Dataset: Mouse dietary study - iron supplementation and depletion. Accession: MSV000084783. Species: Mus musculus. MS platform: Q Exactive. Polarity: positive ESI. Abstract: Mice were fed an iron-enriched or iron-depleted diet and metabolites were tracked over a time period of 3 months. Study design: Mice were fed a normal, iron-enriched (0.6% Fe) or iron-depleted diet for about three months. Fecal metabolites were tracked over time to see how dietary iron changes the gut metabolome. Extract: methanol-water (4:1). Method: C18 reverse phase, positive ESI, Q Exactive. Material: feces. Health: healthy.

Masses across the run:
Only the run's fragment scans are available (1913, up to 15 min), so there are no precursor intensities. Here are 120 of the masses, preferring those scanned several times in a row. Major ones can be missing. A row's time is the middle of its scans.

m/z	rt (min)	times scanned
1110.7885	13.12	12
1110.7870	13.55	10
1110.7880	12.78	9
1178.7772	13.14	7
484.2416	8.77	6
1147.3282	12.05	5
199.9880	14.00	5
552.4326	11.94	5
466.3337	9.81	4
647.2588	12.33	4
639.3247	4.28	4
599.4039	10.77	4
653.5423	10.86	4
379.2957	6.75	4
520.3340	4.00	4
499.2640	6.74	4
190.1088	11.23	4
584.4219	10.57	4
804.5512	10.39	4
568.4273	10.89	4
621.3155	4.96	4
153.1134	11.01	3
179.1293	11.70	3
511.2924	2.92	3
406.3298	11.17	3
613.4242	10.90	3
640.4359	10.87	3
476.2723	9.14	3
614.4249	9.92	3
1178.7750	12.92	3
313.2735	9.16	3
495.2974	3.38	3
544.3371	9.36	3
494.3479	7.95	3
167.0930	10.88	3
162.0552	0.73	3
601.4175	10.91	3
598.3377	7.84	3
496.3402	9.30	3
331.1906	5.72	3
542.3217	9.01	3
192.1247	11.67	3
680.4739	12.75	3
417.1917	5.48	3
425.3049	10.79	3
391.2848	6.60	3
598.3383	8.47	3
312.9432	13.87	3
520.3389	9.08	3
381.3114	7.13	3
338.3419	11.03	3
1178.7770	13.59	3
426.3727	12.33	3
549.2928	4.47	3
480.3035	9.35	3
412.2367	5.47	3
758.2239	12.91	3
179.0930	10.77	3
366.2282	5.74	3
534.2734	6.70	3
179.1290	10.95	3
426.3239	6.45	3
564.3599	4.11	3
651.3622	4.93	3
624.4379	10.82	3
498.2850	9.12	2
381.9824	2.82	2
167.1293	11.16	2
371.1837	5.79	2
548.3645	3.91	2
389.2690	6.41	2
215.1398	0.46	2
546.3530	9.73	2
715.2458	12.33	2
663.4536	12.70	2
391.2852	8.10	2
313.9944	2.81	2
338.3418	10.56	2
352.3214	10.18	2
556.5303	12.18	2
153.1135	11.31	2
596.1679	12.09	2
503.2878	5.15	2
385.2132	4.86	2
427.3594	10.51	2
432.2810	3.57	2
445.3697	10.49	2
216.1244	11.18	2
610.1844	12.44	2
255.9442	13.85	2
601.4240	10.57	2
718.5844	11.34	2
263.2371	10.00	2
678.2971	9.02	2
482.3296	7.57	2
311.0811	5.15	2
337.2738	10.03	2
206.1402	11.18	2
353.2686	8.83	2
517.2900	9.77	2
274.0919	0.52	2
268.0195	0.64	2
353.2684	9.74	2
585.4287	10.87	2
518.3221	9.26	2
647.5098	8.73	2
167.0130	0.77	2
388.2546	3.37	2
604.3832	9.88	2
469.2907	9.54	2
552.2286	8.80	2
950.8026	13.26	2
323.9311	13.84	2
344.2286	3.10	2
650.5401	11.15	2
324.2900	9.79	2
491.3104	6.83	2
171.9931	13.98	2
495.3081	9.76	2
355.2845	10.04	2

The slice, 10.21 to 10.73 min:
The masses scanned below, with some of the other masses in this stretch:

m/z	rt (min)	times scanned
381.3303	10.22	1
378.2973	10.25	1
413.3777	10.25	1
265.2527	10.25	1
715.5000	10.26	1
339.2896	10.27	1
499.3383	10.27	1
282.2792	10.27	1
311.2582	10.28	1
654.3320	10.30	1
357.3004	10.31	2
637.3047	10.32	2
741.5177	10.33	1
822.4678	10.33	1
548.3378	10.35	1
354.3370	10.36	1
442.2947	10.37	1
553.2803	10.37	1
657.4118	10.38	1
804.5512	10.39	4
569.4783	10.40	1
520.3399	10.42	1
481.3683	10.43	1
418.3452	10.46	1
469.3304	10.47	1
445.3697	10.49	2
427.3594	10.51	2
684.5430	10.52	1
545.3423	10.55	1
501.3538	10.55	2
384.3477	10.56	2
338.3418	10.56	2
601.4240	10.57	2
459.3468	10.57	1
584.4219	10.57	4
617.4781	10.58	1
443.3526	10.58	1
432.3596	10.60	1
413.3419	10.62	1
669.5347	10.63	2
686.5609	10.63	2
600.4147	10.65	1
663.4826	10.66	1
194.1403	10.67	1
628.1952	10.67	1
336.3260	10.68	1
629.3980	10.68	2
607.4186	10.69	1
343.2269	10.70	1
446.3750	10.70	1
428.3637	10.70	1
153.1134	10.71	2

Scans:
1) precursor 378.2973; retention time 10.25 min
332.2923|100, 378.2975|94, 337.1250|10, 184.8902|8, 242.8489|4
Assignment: Formula candidates: C18H40N3O5+, score 0.13. Neutral losses: CH2O2 to 332.2923.

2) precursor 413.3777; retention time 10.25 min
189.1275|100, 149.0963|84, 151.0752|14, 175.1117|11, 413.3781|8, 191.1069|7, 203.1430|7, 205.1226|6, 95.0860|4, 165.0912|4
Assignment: Tentatively alpha-Tocopherol, Cc1c(C)c2c(c(C)c1O)CCC(C)(CCCC(C)CCCC(C)CCCC(C)C)O2 or a related isomer (C29H50O2, [M+H-H2O]+). Likely class: Prenol lipids.
Peak assignments:
- 95.0860 = C7H11+
- 149.0963 = C10H13O+
- 175.1117 = C12H15O+
- 189.1275 = C13H17O+
- 203.1430 = C14H19O+
- 413.3781 = precursor

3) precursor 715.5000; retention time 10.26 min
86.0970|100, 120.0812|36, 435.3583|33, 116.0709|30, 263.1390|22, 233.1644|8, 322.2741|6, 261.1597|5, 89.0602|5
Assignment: Ion C40H67N4O7+, likely [M+H]+ of C40H66N4O7; structure open. Likely class: Polypeptides.
Peak assignments:
- 86.0970 = C5H12N+
- 116.0709 = C5H10NO2+
- 120.0812 = C8H10N+
- 261.1597 = C15H21N2O2+
- 263.1390 = C14H19N2O3+
- 322.2741 = C20H36NO2+
- 435.3583 = C26H47N2O3+

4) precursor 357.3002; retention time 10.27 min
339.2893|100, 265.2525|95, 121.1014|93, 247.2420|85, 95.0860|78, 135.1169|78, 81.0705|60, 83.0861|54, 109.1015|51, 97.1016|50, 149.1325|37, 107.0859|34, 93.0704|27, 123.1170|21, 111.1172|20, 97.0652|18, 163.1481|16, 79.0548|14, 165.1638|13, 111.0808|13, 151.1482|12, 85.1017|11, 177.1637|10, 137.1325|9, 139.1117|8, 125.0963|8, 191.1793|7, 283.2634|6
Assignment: MG 18:1, C21H40O4, [M+H]+ (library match). (monoacylglycerol).
Peak assignments:
- 81.0705 = C6H9+
- 83.0861 = C6H11+
- 85.1017 = C6H13+
- 93.0704 = C7H9+
- 95.0860 = C7H11+
- 97.0652 = C6H9O+
- 97.1016 = C7H13+
- 107.0859 = C8H11+
- 109.1015 = C8H13+
- 111.0808 = C7H11O+
- 111.1172 = C8H15+
- 121.1014 = C9H13+
- 123.1170 = C9H15+
- 125.0963 = C8H13O+
- 135.1169 = C10H15+
- 137.1325 = C10H17+
- 139.1117 = C9H15O+
- 149.1325 = C11H17+
- 151.1482 = C11H19+
- 163.1481 = C12H19+
- 165.1638 = C12H21+
- 177.1637 = C13H21+
- 191.1793 = C14H23+
- 247.2420 = C18H31+
- 265.2525 = C18H33O+
- 339.2893 = C21H39O3+

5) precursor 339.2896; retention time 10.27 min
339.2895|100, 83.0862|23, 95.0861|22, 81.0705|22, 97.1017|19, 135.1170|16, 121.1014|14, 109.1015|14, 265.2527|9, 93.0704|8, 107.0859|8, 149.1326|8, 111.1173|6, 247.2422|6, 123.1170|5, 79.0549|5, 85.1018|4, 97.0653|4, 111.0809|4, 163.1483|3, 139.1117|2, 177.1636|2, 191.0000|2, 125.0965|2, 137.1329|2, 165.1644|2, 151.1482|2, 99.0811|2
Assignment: Comes out with scan 4, and together they fit one molecule, C21H40O4, as [M+H]+ there and [M+H-H2O]+ here. That would make the ion C21H39O3+.
Peak assignments:
- 79.0549 = C6H7+
- 81.0705 = C6H9+
- 83.0862 = C6H11+
- 85.1018 = C6H13+
- 93.0704 = C7H9+
- 95.0861 = C7H11+
- 97.0653 = C6H9O+
- 97.1017 = C7H13+
- 99.0811 = C6H11O+
- 107.0859 = C8H11+
- 109.1015 = C8H13+
- 111.0809 = C7H11O+
- 111.1173 = C8H15+
- 121.1014 = C9H13+
- 123.1170 = C9H15+
- 125.0965 = C8H13O+
- 135.1170 = C10H15+
- 137.1329 = C10H17+
- 139.1117 = C9H15O+
- 149.1326 = C11H17+
- 151.1482 = C11H19+
- 163.1483 = C12H19+
- 165.1644 = C12H21+
- 177.1636 = C13H21+
- 247.2422 = C18H31+
- 265.2527 = C18H33O+
- 339.2895 = precursor

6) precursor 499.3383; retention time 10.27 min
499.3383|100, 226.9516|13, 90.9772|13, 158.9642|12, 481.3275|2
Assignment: Best ion formula, uncertain: C29H48NaO5+. A better scan would help confirm this.

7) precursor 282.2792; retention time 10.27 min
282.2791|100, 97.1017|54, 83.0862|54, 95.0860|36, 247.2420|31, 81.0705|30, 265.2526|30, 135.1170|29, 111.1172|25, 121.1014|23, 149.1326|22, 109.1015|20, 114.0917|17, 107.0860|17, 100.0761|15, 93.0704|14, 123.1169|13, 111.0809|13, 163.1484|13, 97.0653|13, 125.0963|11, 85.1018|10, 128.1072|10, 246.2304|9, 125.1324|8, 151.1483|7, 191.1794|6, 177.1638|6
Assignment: Tentatively the lipid FA 18:1 amide (C18H35NO, [M+H]+).
Peak assignments:
- 81.0705 = C6H9+
- 83.0862 = C6H11+
- 85.1018 = C6H13+
- 93.0704 = C7H9+
- 95.0860 = C7H11+
- 97.0653 = C6H9O+
- 97.1017 = C7H13+
- 100.0761 = C5H10NO+
- 107.0860 = C8H11+
- 109.1015 = C8H13+
- 111.0809 = C7H11O+
- 111.1172 = C8H15+
- 114.0917 = C6H12NO+
- 121.1014 = C9H13+
- 123.1169 = C9H15+
- 125.0963 = C8H13O+
- 125.1324 = C9H17+
- 128.1072 = C7H14NO+
- 135.1170 = C10H15+
- 149.1326 = C11H17+
- 151.1483 = C11H19+
- 247.2420 = C18H31+
- 265.2526 = C18H33O+
- 282.2791 = precursor

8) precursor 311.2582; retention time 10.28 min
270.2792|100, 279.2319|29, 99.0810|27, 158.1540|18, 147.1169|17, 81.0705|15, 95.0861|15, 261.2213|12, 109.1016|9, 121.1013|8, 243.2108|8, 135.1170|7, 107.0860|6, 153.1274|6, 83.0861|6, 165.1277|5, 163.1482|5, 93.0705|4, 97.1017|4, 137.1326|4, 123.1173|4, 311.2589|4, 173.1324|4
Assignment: The ion is C19H35O3+. Much of the strong signal is not assigned to this ion.

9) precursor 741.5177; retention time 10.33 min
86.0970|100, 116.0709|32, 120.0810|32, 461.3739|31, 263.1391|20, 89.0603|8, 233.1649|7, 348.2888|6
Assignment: Ion C42H69N4O7+, likely [M+H]+ of C42H68N4O7; structure open.
Peak assignments:
- 86.0970 = C5H12N+
- 116.0709 = C5H10NO2+
- 120.0810 = C8H10N+
- 233.1649 = C14H21N2O+
- 263.1391 = C14H19N2O3+
- 461.3739 = C28H49N2O3+

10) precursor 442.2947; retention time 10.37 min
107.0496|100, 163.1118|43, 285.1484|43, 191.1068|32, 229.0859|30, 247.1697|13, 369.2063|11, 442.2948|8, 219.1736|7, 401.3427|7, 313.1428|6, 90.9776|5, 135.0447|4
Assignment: Ion C27H40NO4+, likely [M+NH4]+ of C27H36O4; structure open. Likely class: Benzene and substituted derivatives.
Peak assignments:
- 107.0496 = C7H7O+
- 135.0447 = C8H7O2+
- 163.1118 = C11H15O+
- 191.1068 = C12H15O2+
- 229.0859 = C14H13O3+
- 247.1697 = C16H23O2+
- 285.1484 = C18H21O3+
- 369.2063 = C23H29O4+
- 442.2948 = precursor

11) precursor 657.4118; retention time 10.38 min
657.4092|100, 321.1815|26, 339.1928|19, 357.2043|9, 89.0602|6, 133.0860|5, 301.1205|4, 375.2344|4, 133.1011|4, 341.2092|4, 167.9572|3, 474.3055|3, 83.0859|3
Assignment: By mass alone: 133.1011 C10H13+, 133.0860 C6H13O3+, 89.0602 C4H9O2+, 83.0859 C6H11+.

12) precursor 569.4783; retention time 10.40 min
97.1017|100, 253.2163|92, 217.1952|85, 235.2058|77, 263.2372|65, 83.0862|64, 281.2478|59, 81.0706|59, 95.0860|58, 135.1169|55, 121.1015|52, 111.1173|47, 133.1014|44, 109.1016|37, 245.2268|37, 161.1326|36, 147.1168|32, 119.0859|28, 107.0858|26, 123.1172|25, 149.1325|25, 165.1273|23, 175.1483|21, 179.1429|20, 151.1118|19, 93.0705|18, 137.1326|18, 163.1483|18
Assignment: Best formula C34H64O6 as [M+H]+; not identified further.
Peak assignments:
- 81.0706 = C6H9+
- 83.0862 = C6H11+
- 93.0705 = C7H9+
- 95.0860 = C7H11+
- 97.1017 = C7H13+
- 107.0858 = C8H11+
- 109.1016 = C8H13+
- 111.1173 = C8H15+
- 119.0859 = C9H11+
- 121.1015 = C9H13+
- 123.1172 = C9H15+
- 133.1014 = C10H13+
- 135.1169 = C10H15+
- 137.1326 = C10H17+
- 147.1168 = C11H15+
- 149.1325 = C11H17+
- 151.1118 = C10H15O+
- 161.1326 = C12H17+
- 163.1483 = C12H19+
- 165.1273 = C11H17O+
- 175.1483 = C13H19+
- 179.1429 = C12H19O+
- 217.1952 = C16H25+
- 235.2058 = C16H27O+
- 245.2268 = C18H29+
- 253.2163 = C16H29O2+
- 263.2372 = C18H31O+
- 281.2478 = C18H33O2+

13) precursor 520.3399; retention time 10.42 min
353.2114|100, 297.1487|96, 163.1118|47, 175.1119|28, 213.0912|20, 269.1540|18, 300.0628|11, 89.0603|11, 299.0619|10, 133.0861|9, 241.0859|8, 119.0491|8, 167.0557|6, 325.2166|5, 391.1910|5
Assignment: Ion C33H46NO4+, likely [M+NH4]+ of C33H42O4; structure open.
Peak assignments:
- 119.0491 = C8H7O+
- 163.1118 = C11H15O+
- 175.1119 = C12H15O+
- 213.0912 = C14H13O2+
- 241.0859 = C15H13O3+
- 269.1540 = C18H21O2+
- 297.1487 = C19H21O3+
- 325.2166 = C22H29O2+
- 353.2114 = C23H29O3+
- 391.1910 = C25H27O4+

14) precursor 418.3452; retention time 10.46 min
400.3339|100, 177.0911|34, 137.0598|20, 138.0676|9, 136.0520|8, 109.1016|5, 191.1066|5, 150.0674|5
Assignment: Formula candidates: C23H49NO3P+, score 0.08. By mass alone: 109.1016 C8H13+.

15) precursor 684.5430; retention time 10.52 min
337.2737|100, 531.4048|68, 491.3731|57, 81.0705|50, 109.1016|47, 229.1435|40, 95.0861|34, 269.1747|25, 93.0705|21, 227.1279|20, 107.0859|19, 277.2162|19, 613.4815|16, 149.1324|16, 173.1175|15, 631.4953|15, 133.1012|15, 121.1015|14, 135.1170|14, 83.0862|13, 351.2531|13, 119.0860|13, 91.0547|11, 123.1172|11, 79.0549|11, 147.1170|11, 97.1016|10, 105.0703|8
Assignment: By mass alone: 173.1175 C9H17O3+, 149.1324 C11H17+, 147.1170 C11H15+, 135.1170 C10H15+, 133.1012 C10H13+, 123.1172 C9H15+, 121.1015 C9H13+, 119.0860 C9H11+, 109.1016 C8H13+, 107.0859 C8H11+, 105.0703 C8H9+, 97.1016 C7H13+, 95.0861 C7H11+, 93.0705 C7H9+, 91.0547 C7H7+, 83.0862 C6H11+, 81.0705 C6H9+, 79.0549 C6H7+.

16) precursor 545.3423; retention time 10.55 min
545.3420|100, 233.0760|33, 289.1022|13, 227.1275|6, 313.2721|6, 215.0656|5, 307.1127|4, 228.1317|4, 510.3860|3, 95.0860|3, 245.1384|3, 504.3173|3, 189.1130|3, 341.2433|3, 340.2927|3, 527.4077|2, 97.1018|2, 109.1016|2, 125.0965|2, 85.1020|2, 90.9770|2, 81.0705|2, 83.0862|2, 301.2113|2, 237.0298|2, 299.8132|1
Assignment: By mass alone: 125.0965 C8H13O+, 109.1016 C8H13+, 97.1018 C7H13+, 95.0860 C7H11+, 85.1020 C6H13+, 83.0862 C6H11+, 81.0705 C6H9+.

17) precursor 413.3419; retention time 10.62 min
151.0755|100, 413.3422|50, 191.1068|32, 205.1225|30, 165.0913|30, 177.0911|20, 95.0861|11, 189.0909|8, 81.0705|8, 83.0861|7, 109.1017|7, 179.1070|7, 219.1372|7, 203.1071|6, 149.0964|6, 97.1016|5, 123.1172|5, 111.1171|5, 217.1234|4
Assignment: The ion is C28H45O2+. Likely class: Prenol lipids.
Peak assignments:
- 81.0705 = C6H9+
- 83.0861 = C6H11+
- 95.0861 = C7H11+
- 97.1016 = C7H13+
- 109.1017 = C8H13+
- 111.1171 = C8H15+
- 123.1172 = C9H15+
- 149.0964 = C10H13O+
- 151.0755 = C9H11O2+
- 165.0913 = C10H13O2+
- 177.0911 = C11H13O2+
- 179.1070 = C11H15O2+
- 189.0909 = C12H13O2+
- 191.1068 = C12H15O2+
- 203.1071 = C13H15O2+
- 205.1225 = C13H17O2+
- 217.1234 = C14H17O2+
- 413.3422 = precursor

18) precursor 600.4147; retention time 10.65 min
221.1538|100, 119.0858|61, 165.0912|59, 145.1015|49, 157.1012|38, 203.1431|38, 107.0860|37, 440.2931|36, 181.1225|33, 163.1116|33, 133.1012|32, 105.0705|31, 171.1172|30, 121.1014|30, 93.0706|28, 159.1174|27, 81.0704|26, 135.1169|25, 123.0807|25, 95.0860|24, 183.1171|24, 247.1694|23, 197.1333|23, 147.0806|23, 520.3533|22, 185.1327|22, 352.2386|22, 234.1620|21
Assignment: The ion is C40H55O4+. Likely class: Prenol lipids. What was isolated is the M+1 isotope of that ion.

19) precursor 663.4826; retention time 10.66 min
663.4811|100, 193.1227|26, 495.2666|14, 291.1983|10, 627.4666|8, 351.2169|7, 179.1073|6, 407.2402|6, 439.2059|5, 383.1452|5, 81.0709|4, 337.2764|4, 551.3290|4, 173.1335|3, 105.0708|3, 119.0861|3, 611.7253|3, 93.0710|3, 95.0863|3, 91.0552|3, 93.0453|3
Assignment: By mass alone: 173.1335 C13H17+, 119.0861 C9H11+, 105.0708 C8H9+, 95.0863 C7H11+, 93.0453 C5H5N2+.

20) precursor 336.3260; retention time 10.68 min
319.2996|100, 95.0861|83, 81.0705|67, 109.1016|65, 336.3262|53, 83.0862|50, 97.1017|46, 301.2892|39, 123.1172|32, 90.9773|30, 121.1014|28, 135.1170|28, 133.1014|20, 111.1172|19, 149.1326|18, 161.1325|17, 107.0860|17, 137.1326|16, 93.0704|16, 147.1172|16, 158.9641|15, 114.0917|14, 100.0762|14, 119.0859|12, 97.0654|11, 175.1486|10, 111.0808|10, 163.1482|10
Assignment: Ion C22H42NO+, likely [M+H]+ of C22H41NO; structure open.
Peak assignments:
- 81.0705 = C6H9+
- 83.0862 = C6H11+
- 93.0704 = C7H9+
- 95.0861 = C7H11+
- 97.0654 = C6H9O+
- 97.1017 = C7H13+
- 100.0762 = C5H10NO+
- 107.0860 = C8H11+
- 109.1016 = C8H13+
- 111.0808 = C7H11O+
- 111.1172 = C8H15+
- 114.0917 = C6H12NO+
- 119.0859 = C9H11+
- 121.1014 = C9H13+
- 123.1172 = C9H15+
- 133.1014 = C10H13+
- 135.1170 = C10H15+
- 137.1326 = C10H17+
- 147.1172 = C11H15+
- 149.1326 = C11H17+
- 161.1325 = C12H17+
- 163.1482 = C12H19+
- 175.1486 = C13H19+
- 301.2892 = C22H37+
- 319.2996 = C22H39O+
- 336.3262 = precursor

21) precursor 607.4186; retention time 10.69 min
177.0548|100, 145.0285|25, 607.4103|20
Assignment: The ion is C35H59O8+. Likely class: Cinnamic acids and derivatives.
Peak assignments:
- 145.0285 = C9H5O2+
- 177.0548 = C10H9O3+

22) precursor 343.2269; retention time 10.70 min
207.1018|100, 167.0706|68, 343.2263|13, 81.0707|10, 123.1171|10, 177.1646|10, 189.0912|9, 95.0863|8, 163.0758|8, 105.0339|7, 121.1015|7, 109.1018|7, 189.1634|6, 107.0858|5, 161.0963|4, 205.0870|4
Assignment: The ion is C22H31O3+.
Peak assignments:
- 81.0707 = C6H9+
- 95.0863 = C7H11+
- 105.0339 = C7H5O+
- 107.0858 = C8H11+
- 109.1018 = C8H13+
- 121.1015 = C9H13+
- 123.1171 = C9H15+
- 161.0963 = C11H13O+
- 163.0758 = C10H11O2+
- 167.0706 = C9H11O3+
- 177.1646 = C13H21+
- 189.0912 = C12H13O2+
- 189.1634 = C14H21+
- 205.0870 = C12H13O3+
- 207.1018 = C12H15O3+
- 343.2263 = precursor

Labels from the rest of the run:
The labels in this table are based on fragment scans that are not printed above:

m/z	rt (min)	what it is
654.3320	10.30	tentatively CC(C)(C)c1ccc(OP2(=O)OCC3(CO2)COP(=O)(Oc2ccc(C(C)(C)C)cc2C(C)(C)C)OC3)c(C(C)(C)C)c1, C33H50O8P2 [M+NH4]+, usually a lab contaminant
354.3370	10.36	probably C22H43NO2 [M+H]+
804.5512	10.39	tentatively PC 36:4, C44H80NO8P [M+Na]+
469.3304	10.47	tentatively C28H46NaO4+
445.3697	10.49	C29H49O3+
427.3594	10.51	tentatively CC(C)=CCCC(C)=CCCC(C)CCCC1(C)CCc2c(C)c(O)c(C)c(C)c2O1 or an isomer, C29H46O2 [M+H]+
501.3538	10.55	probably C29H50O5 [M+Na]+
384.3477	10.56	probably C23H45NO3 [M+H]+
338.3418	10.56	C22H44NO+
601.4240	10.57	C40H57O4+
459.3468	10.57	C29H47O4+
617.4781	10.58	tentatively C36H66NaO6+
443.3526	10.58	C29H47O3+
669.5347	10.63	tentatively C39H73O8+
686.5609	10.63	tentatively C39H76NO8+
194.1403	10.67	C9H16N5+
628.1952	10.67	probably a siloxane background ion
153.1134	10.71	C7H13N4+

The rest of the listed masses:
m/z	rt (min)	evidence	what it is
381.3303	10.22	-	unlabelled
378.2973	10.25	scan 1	unlabelled
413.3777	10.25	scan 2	tentatively alpha-Tocopherol or an isomer, C29H50O2 [M+H-H2O]+
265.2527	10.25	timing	probably [M+H-NH3]+ of the molecule that gives 282.2792 (tentatively FA 18:1 amide), usually a lab contaminant
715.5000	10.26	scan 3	probably C40H66N4O7 [M+H]+
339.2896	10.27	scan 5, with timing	probably [M+H-H2O]+ of the molecule that gives 357.3004 (putatively MG 18:1)
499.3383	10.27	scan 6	tentatively C29H48NaO5+
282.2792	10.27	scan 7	tentatively FA 18:1 amide, C18H35NO [M+H]+, usually a lab contaminant
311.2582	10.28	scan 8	probably C19H35O3+ (the spectrum may be mixed)
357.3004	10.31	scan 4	putatively MG 18:1, C21H40O4 [M+H]+
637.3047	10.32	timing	probably [M+H]+ of the molecule that gives 654.3320 (C33H50O8P2), usually a lab contaminant
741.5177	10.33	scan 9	probably C42H68N4O7 [M+H]+
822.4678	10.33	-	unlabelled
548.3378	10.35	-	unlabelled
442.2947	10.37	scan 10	probably C27H36O4 [M+NH4]+
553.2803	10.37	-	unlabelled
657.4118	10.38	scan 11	unlabelled
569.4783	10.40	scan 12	probably C34H64O6 [M+H]+
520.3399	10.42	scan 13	probably C33H42O4 [M+NH4]+
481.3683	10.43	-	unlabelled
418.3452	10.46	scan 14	unlabelled
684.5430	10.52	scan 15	unlabelled
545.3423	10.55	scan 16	unlabelled
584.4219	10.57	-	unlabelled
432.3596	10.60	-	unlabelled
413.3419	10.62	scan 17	C28H45O2+
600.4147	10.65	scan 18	perhaps an isotope peak of C40H55O4+
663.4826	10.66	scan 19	unlabelled
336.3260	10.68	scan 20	probably C22H41NO [M+H]+
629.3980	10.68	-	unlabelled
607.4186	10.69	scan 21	C35H59O8+
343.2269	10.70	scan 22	C22H31O3+
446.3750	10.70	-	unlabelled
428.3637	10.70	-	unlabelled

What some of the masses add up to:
- At 10.27 min, 2 masses probably come from one molecule, tentatively FA 18:1 amide (C18H35NO), usually a lab contaminant: 282.2792 [M+H]+ and 265.2527 [M+H-NH3]+.
- At 10.30 min, 2 masses probably come from one molecule, tentatively CC(C)(C)c1ccc(OP2(=O)OCC3(CO2)COP(=O)(Oc2ccc(C(C)(C)C)cc2C(C)(C)C)OC3)c(C(C)(C)C)c1 (C33H50O8P2), usually a lab contaminant: 654.3320 [M+NH4]+ and 637.3047 [M+H]+.
- At 10.31 min, 2 masses probably come from one molecule, putatively MG 18:1 (C21H40O4): 357.3004 [M+H]+ and 339.2896 [M+H-H2O]+.